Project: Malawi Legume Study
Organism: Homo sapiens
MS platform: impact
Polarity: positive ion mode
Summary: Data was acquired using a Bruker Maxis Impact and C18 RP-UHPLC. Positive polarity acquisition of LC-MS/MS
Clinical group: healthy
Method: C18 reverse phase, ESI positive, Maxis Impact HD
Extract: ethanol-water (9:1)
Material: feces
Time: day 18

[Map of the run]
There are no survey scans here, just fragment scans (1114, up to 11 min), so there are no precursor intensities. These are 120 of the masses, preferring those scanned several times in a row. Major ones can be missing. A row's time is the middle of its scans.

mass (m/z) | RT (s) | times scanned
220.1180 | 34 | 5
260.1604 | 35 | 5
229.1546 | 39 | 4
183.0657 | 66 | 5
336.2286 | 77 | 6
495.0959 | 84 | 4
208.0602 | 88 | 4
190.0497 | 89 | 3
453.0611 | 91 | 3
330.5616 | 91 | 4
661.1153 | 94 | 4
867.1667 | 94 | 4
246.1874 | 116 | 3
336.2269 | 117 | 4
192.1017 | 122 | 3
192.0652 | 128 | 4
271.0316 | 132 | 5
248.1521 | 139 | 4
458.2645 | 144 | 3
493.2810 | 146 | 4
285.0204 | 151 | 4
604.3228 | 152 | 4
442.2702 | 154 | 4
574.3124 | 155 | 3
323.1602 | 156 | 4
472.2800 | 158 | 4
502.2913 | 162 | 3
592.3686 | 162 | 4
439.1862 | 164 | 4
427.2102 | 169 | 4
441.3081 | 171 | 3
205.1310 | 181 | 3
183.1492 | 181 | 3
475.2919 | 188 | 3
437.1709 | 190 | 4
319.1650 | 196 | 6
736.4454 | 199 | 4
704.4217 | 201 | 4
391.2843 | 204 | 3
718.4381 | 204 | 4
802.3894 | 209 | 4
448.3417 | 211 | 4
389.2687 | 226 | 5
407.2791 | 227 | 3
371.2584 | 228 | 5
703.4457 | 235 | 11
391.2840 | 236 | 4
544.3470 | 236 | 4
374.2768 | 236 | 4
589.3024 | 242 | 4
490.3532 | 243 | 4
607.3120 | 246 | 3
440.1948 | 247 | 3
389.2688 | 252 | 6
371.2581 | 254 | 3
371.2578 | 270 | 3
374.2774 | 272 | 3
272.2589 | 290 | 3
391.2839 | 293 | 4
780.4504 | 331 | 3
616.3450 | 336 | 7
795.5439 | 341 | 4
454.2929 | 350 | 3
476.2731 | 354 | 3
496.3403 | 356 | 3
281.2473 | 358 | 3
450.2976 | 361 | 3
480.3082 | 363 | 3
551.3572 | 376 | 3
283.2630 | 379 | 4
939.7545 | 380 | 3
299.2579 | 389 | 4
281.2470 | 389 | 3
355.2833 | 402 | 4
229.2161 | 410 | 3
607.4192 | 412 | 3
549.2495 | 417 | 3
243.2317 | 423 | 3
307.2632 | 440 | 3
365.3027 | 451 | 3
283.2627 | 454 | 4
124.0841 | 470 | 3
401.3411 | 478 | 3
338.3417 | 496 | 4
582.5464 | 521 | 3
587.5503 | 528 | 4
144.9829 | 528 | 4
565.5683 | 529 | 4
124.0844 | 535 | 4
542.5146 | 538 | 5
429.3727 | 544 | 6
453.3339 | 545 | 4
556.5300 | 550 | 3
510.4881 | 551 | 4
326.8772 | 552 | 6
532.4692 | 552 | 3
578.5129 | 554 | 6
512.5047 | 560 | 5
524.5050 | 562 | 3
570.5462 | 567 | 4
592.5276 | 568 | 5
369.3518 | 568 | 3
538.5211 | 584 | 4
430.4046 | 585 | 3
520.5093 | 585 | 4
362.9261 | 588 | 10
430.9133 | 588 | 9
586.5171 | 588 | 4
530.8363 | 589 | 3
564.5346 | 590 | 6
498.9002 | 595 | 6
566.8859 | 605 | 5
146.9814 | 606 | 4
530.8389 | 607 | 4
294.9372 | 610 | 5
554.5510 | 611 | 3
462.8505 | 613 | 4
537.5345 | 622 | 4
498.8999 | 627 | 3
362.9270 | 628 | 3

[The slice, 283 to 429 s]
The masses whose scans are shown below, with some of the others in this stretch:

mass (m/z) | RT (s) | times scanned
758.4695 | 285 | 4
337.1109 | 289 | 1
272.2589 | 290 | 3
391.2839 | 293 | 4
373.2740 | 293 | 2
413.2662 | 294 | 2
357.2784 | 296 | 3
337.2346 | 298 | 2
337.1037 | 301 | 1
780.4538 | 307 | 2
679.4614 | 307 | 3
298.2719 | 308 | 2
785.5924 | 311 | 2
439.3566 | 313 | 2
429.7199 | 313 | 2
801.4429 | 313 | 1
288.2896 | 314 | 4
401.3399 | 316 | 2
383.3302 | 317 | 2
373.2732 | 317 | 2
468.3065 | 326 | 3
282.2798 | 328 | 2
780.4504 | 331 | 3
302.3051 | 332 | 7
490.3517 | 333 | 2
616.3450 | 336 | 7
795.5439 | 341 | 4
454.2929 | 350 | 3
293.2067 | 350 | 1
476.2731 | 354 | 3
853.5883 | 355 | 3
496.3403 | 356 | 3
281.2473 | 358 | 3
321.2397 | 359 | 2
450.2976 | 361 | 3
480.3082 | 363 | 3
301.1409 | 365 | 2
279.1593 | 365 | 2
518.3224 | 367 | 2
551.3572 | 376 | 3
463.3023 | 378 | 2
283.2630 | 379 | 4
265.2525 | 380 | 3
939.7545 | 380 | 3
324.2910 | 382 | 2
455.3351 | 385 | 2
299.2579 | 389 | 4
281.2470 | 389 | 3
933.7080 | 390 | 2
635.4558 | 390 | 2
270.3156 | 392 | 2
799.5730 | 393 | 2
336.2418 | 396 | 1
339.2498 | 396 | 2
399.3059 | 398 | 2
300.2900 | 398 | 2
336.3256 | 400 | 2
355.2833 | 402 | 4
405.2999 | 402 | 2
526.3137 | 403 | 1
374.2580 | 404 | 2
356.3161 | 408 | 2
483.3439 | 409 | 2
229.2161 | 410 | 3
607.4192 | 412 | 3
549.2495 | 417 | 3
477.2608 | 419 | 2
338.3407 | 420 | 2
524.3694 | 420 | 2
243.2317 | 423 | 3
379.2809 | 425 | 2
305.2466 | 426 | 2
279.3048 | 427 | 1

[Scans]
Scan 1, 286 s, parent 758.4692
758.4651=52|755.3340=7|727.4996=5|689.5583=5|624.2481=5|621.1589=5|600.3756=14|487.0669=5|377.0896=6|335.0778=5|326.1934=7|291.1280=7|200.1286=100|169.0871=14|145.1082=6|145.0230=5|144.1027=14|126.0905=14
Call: Best ion formula, uncertain: C39H68NO13+. Likely class: Organooxygen compounds.
Annotated peaks: 758.4651 = precursor; 600.3756 = C31H54NO10+; 335.0778 = C16H15O8+; 200.1286 = C10H18NO3+; 169.0871 = C9H13O3+; 144.1027 = C7H14NO2+; 126.0905 = C7H12NO+

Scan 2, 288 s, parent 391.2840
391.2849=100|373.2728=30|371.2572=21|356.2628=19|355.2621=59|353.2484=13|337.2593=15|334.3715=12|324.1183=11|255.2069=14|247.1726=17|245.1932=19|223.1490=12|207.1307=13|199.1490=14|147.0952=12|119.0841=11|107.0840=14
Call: The ion is C24H39O4+.

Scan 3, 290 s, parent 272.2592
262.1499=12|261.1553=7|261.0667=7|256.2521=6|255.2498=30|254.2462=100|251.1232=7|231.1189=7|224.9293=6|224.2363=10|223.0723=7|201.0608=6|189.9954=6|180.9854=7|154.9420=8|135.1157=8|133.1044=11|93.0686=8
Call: Ion C16H34NO2+, likely [M+H]+ of C16H33NO2; structure open.
Annotated peaks: 254.2462 = C16H32NO+ loss of H2O; 224.2363 = C15H30N+ loss of CH4O2; 135.1157 = C10H15+; 93.0686 = C7H9+

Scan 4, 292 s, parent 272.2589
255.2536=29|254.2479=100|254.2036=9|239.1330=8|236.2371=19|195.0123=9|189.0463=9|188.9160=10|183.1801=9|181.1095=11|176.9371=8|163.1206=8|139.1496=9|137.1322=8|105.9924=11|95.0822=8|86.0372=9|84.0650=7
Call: Ion C16H34NO2+, likely [M+H]+ of C16H33NO2; structure open.
Annotated peaks: 254.2479 = C16H32NO+ loss of H2O; 236.2371 = C16H30N+ loss of 2 H2O; 137.1322 = C10H17+

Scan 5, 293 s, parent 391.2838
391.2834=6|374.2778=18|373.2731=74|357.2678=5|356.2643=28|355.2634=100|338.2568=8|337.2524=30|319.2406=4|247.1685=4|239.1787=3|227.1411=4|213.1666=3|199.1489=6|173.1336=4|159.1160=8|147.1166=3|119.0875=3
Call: Tentatively 12-Ketolithocholic acid, CC(CCC(=O)O)C1CCC2C3CCC4CC(O)CCC4(C)C3CC(=O)C12C (C24H38O4, [M+H]+). Likely class: Steroids and steroid derivatives.
Annotated peaks: 391.2834 = precursor; 373.2731 = C24H37O3+ loss of H2O; 355.2634 = C24H35O2+ loss of 2 H2O; 337.2524 = C24H33O+ loss of 3 H2O; 247.1685 = C16H23O2+; 199.1489 = C15H19+; 173.1336 = C13H17+; 159.1160 = C12H15+
Structure candidates for C24H38O4 [M+H]+, most likely first: 12-Ketolithocholic acid, CC(CCC(=O)O)C1CCC2C3CCC4CC(O)CCC4(C)C3CC(=O)C12C: 57%; CC(CCC(=O)O)C1CCC2C3CCC4CCCCC4(C)C3C(=O)C(O)C12C: 7%; 3beta-Hydroxy-11-oxo-5beta-cholan-24-oic Acid, CC(CCC(=O)O)C1CCC2C3CCC4CC(O)CCC4(C)C3C(=O)CC12C: 4%; 3a,7k-chenodeoxy-cholic-acid, CC(CCC(=O)O)C1CCC2C3C(=O)CC4CC(O)CCC4(C)C3CCC12C: 4%; 7beta-Hydroxy-12-oxo-5beta-cholan-24-oic Acid, CC(CCC(=O)O)C1CCC2C3C(O)CC4CCCCC4(C)C3CC(=O)C12C: 4%; something else: 24%

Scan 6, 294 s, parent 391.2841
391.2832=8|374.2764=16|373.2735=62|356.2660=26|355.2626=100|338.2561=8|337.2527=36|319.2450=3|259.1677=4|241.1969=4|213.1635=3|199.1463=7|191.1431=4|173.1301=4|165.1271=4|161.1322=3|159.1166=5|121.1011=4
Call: Likely cholic acid, CC(CCC(=O)O)C1CCC2C3C(O)CC4CC(O)CCC4(C)C3CC(O)C12C or a close isomer (C24H40O5, [M+H-H2O]+). Likely class: Steroids and steroid derivatives.
Annotated peaks: 391.2832 = precursor; 373.2735 = C24H37O3+ loss of H2O; 355.2626 = C24H35O2+ loss of 2 H2O; 337.2527 = C24H33O+ loss of 3 H2O; 259.1677 = C17H23O2+; 159.1166 = C12H15+
Structure candidates, most likely first: cholic acid, CC(CCC(=O)O)C1CCC2C3C(O)CC4CC(O)CCC4(C)C3CC(O)C12C as [M+H-H2O]+: 36%; CC(CCC(=O)O)C1CCC2C3CCC4CC(O)CCC4(C)C34OC4CC12C as [M+H]+: 4%; 3beta-Hydroxy-11-oxo-5beta-cholan-24-oic Acid, CC(CCC(=O)O)C1CCC2C3CCC4CC(O)CCC4(C)C3C(=O)CC12C as [M+H]+: 4%; CC(CCC(=O)O)C1CCC2C3C(O)CC4CC(O)CCC4(C)C3C(O)CC12C as [M+H-H2O]+: 4%; 3alpha,12alpha,15alpha-Trihydroxy-5beta-cholan-24-oic Acid, CC(CCC(=O)O)C1CC(O)C2C3CCC4CC(O)CCC4(C)C3CC(O)C12C as [M+H-H2O]+: 4%; something else: 48%

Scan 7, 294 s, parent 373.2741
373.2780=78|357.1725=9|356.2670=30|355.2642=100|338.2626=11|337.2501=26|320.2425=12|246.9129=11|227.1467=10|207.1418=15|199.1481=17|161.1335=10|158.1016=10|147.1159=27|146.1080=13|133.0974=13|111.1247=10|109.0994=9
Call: Appears at about the same time as scan 6, and the two masses fit one molecule, C24H40O5, as [M+H-H2O]+ there and [M+H-2H2O]+ here. Without that clue: Precursor loses H2O to 355.2642. Small ions: 161.1335 C12H17+.

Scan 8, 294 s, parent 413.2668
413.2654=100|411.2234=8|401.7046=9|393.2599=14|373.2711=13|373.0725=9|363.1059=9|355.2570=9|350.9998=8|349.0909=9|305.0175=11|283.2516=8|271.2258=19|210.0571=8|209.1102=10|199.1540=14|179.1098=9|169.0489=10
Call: Comes out with scan 5, and together they fit one molecule, C24H38O4, as [M+H]+ there and [M+Na]+ here. The ion is then C24H38NaO4+.

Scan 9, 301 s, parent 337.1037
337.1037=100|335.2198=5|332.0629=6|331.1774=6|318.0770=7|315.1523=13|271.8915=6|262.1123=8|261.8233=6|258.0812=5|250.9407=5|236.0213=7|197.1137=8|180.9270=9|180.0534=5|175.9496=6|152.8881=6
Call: Best ion formula, uncertain: C18H18NaO5+. Another ion of the same compound would help confirm this.

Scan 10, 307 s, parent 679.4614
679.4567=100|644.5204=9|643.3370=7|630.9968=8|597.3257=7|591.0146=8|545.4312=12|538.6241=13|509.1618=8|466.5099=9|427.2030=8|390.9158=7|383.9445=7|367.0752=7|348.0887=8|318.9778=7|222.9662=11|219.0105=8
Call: Best ion formula, uncertain: C33H68NaO12+. Another ion of the same compound would help confirm this.

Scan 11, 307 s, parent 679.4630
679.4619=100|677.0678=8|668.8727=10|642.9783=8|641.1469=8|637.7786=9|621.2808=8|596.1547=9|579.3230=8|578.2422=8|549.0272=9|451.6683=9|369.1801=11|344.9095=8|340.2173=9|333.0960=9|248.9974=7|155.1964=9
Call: Best ion formula, uncertain: C33H68NaO12+. Another ion of the same compound would help confirm this.

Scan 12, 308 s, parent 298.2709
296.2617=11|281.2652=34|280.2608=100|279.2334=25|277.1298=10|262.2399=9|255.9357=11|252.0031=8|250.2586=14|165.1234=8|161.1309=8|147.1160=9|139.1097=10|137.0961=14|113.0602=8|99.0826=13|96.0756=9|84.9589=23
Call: Precursor loses H2O to 280.2608.

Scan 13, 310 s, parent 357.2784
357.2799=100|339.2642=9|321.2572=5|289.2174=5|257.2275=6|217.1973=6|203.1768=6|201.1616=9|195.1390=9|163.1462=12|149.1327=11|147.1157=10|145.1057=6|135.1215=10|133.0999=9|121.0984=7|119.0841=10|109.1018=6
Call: The ion is C24H37O2+.

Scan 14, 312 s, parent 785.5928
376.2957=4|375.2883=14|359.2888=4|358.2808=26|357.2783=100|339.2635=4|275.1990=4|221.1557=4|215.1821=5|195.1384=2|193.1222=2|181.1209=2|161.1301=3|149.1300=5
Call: The ion is C48H81O8+. This scan alone may not settle the call.
Annotated peaks: 375.2883 = C24H39O3+; 357.2783 = C24H37O2+
Structure candidates for C24H40O4 [2M+H]+, most likely first: ChenoDeoxyCholic acid, CC(CCC(=O)O)C1CCC2C3C(O)CC4CC(O)CCC4(C)C3CCC12C: 23%; Deoxycholic acid, CC(CCC(=O)O)C1CCC2C3CCC4CC(O)CCC4(C)C3CC(O)C12C: 12%; Hyodeoxycholic acid, CC(CCC(=O)O)C1CCC2C3CC(O)C4CC(O)CCC4(C)C3CCC12C: 8%; CC(CCC(=O)O)C1CCC2C3CCC4CC(O)CCC4(C)C3C(O)CC12C: 7%; 1beta,3alpha-Dihydroxy-5beta-cholan-24-oic Acid, CC(CCC(=O)O)C1CCC2C3CCC4CC(O)CC(O)C4(C)C3CCC12C: 6%; something else: 44%

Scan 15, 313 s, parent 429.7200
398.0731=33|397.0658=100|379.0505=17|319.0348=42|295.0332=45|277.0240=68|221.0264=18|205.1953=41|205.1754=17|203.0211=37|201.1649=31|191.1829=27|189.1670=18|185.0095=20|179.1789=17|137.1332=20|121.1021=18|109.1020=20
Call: Small ions: 137.1332 C10H17+, 121.1021 C9H13+, 109.1020 C8H13+.

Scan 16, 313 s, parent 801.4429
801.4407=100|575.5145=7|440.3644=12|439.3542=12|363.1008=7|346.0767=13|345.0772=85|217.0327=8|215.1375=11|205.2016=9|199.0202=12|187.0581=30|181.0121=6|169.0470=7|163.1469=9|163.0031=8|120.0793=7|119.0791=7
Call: Ion C42H66NaO13+, likely [M+Na]+ of C42H66O13; structure open.
Annotated peaks: 801.4407 = precursor; 199.0202 = C6H8NaO6+; 187.0581 = C6H12NaO5+; 169.0470 = C6H10NaO4+
Structure candidates for C42H66O13 [M+Na]+, most likely first: CC1OC(OC2C(O)C(OC3CCC4(C)C(CCC5(C)C4CC=C4C6CC(C)(C)CCC6(C(=O)O)CCC45C)C3(C)C)OC(C(=O)O)C2O)C(O)C(O)C1O: 21%; CC1OC(OC2C(C(=O)O)OC(OC3CCC4(C)C(CCC5(C)C4CC=C4C6CC(C)(C)CCC6(C(=O)O)CCC45C)C3(C)C)C(O)C2O)C(O)C(O)C1O: 4%; something else: 75%

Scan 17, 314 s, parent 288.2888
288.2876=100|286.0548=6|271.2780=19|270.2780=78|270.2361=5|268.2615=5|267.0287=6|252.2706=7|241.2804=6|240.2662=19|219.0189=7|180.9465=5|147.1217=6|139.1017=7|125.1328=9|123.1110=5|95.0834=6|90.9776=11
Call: Best ion formula, uncertain: C17H38NO2+.
Annotated peaks: 288.2876 = precursor; 270.2780 = C17H36NO+ loss of H2O; 252.2706 = C17H34N+ loss of 2 H2O; 125.1328 = C9H17+

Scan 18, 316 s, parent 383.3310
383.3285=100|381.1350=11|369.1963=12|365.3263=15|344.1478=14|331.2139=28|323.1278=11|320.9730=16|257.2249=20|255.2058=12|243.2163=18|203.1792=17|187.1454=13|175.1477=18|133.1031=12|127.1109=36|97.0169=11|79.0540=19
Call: Best ion formula, uncertain: C27H43O+.

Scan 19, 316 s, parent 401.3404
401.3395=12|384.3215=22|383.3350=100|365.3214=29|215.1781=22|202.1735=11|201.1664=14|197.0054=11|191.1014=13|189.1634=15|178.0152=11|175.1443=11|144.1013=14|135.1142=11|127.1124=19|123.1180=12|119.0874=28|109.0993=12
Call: The ion is C27H45O2+.

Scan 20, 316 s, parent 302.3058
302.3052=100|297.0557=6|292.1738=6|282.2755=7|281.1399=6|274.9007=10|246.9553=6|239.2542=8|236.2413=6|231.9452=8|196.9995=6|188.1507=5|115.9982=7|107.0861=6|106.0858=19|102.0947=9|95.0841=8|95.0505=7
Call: The ion is C18H40NO2+.

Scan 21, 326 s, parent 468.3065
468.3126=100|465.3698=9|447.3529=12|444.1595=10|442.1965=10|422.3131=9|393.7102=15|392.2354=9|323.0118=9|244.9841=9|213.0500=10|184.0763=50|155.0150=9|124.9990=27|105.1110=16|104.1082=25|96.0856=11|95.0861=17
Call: Best ion formula, uncertain: C22H47NO7P+.

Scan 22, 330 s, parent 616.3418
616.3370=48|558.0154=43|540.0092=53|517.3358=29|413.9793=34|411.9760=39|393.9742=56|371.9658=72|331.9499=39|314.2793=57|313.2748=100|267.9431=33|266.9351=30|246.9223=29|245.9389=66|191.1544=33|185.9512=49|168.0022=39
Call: Best ion formula, uncertain: C27H55NO12P+. This scan alone may not settle the call. Some main peaks are unassigned, so the spectrum may be mixed.

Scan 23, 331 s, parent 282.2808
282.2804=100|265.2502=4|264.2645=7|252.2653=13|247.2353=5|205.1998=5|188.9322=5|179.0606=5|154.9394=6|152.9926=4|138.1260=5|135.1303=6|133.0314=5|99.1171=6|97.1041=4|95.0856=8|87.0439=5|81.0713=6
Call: Best ion formula, uncertain: C18H36NO+. This scan alone may not settle the call.

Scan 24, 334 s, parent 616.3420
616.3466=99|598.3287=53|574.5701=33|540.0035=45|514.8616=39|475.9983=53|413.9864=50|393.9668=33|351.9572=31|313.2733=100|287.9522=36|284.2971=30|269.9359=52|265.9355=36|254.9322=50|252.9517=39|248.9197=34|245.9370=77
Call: Best ion formula, uncertain: C27H55NO12P+. This scan alone may not settle the call. Some main peaks are unassigned, so the spectrum may be mixed.

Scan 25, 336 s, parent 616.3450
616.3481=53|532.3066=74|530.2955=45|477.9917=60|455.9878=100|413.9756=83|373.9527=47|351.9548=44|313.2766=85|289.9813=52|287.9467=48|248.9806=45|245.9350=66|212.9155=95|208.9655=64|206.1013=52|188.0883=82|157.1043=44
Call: The ion is C27H55NO12P+. This scan alone may not settle the call. Some main peaks are unassigned, so the spectrum may be mixed.

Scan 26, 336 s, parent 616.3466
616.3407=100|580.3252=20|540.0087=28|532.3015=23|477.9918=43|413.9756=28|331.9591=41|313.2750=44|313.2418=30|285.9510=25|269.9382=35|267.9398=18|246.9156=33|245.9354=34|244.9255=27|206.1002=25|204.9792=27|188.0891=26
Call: Best ion formula, uncertain: C27H55NO12P+. Some main peaks are unassigned, so the spectrum may be mixed.

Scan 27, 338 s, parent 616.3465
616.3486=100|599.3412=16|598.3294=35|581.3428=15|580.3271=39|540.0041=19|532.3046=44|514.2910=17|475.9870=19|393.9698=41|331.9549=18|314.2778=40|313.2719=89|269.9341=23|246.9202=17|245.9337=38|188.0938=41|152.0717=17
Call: Best ion formula, uncertain: C27H55NO12P+.

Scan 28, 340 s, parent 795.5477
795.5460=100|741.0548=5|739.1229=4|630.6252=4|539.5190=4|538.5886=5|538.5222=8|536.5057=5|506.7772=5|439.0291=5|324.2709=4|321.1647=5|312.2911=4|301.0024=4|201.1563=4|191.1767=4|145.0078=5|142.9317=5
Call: Best ion formula, uncertain: C39H80NaO14+. Another ion of the same compound would help confirm this.

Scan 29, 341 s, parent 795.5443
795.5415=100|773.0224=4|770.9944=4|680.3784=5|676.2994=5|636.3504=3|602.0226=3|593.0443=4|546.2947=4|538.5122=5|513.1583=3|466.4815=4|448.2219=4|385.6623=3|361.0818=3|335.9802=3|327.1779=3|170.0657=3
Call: Best ion formula, uncertain: C39H80NaO14+. Another ion of the same compound would help confirm this.

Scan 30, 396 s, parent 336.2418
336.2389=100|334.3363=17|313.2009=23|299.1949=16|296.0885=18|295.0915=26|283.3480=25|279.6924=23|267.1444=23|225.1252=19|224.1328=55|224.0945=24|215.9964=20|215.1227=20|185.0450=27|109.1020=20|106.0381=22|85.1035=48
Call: Small ions: 109.1020 C8H13+.

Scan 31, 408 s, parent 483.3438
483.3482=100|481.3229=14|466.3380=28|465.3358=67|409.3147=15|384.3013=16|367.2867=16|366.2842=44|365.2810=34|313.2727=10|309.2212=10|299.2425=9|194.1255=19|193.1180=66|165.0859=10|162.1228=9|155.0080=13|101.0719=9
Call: Formula candidates: C26H47N2O6+ 0.78. If right, neutral C26H46N2O6, [M+H]+. Assuming C26H47N2O6+: assigned product ions: 465.3358 C26H45N2O5+, 366.2842 C18H40NO6+, 365.2810 C21H37N2O3+, 313.2727 C19H37O3+, 193.1180 C7H17N2O4+, 165.0859 C5H13N2O4+, 155.0080 C5H3N2O4+, 101.0719 C4H9N2O+. Precursor loses H2O to 465.3358.

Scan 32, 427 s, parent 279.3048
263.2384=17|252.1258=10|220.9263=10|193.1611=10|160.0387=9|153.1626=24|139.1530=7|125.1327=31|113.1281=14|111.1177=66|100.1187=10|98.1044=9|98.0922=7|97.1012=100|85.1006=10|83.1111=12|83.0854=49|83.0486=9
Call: Formula candidates: C20H39+ 0.80. Assuming C20H39+: fragment formulas: 153.1626 C11H21+, 125.1327 C9H17+, 111.1177 C8H15+, 97.1012 C7H13+, 85.1006 C6H13+, 83.0854 C6H11+.

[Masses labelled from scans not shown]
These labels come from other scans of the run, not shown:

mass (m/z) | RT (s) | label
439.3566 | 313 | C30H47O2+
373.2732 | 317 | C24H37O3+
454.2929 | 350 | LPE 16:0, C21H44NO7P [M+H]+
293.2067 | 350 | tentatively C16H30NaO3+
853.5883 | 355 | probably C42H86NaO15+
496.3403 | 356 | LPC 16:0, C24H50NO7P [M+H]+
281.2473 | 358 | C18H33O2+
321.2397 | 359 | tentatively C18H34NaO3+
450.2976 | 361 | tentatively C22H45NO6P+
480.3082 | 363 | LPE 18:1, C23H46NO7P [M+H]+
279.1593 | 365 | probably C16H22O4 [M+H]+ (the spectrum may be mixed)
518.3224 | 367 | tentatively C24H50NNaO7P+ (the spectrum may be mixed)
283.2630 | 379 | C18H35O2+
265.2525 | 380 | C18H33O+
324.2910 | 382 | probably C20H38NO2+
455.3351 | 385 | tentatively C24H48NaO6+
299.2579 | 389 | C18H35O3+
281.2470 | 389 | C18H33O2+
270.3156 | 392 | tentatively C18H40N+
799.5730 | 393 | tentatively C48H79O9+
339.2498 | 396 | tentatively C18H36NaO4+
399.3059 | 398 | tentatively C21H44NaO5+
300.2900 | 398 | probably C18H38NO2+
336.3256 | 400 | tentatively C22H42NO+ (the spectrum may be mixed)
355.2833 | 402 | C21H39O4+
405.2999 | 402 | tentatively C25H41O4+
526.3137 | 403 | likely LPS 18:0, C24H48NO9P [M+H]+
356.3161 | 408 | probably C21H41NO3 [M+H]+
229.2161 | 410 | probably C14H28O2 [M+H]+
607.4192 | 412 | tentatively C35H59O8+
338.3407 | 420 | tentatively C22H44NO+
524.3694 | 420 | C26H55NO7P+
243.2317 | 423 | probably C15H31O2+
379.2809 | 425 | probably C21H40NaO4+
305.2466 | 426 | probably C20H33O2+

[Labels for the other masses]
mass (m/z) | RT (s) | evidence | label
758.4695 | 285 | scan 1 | tentatively C39H68NO13+
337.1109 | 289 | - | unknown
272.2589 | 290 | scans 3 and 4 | probably C16H33NO2 [M+H]+
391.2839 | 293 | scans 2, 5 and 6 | likely cholic acid or an isomer, C24H40O5 [M+H-H2O]+
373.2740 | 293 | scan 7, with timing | probably [M+H-2H2O]+ of the molecule that gives 391.2839 (likely cholic acid or an isomer)
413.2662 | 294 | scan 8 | tentatively C24H38NaO4+
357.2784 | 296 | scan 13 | probably C24H37O2+
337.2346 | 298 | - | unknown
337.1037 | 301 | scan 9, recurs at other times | tentatively C18H18NaO5+ (perhaps background, or a peak's tail)
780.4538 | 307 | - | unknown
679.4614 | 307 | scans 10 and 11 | tentatively C33H68NaO12+
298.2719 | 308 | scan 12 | unknown
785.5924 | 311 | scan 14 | probably C48H81O8+
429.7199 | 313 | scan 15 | unknown
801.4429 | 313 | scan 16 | probably C42H66O13 [M+Na]+
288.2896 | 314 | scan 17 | tentatively C17H38NO2+
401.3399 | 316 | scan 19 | probably C27H45O2+
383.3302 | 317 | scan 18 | tentatively C27H43O+
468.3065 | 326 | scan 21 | tentatively C22H47NO7P+
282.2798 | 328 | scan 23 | tentatively C18H36NO+
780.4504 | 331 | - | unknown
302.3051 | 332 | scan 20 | probably C18H40NO2+
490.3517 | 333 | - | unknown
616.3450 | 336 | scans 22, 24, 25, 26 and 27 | tentatively C27H55NO12P+ (the spectrum may be mixed)
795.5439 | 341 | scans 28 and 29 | tentatively C39H80NaO14+
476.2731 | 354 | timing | probably [M+Na]+ of the molecule that gives 454.2929 (LPE 16:0)
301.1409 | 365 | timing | probably [M+Na]+ of the molecule that gives 279.1593 (C16H22O4)
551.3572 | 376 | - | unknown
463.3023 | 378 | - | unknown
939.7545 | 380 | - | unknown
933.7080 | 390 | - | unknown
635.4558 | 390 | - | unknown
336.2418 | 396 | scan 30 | unknown
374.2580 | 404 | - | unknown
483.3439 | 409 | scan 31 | unknown
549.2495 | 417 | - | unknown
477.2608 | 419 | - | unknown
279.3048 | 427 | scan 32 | unknown

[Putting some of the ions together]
- At 293 s, 2 masses probably come from one molecule, likely cholic acid or an isomer (C24H40O5): 391.2839 [M+H-H2O]+ and 373.2740 [M+H-2H2O]+.
- At 350 s, 2 masses probably come from one molecule, LPE 16:0 (C21H44NO7P): 454.2929 [M+H]+ and 476.2731 [M+Na]+.
- At 365 s, 2 masses probably come from one molecule, C16H22O4: 279.1593 [M+H]+ and 301.1409 [M+Na]+.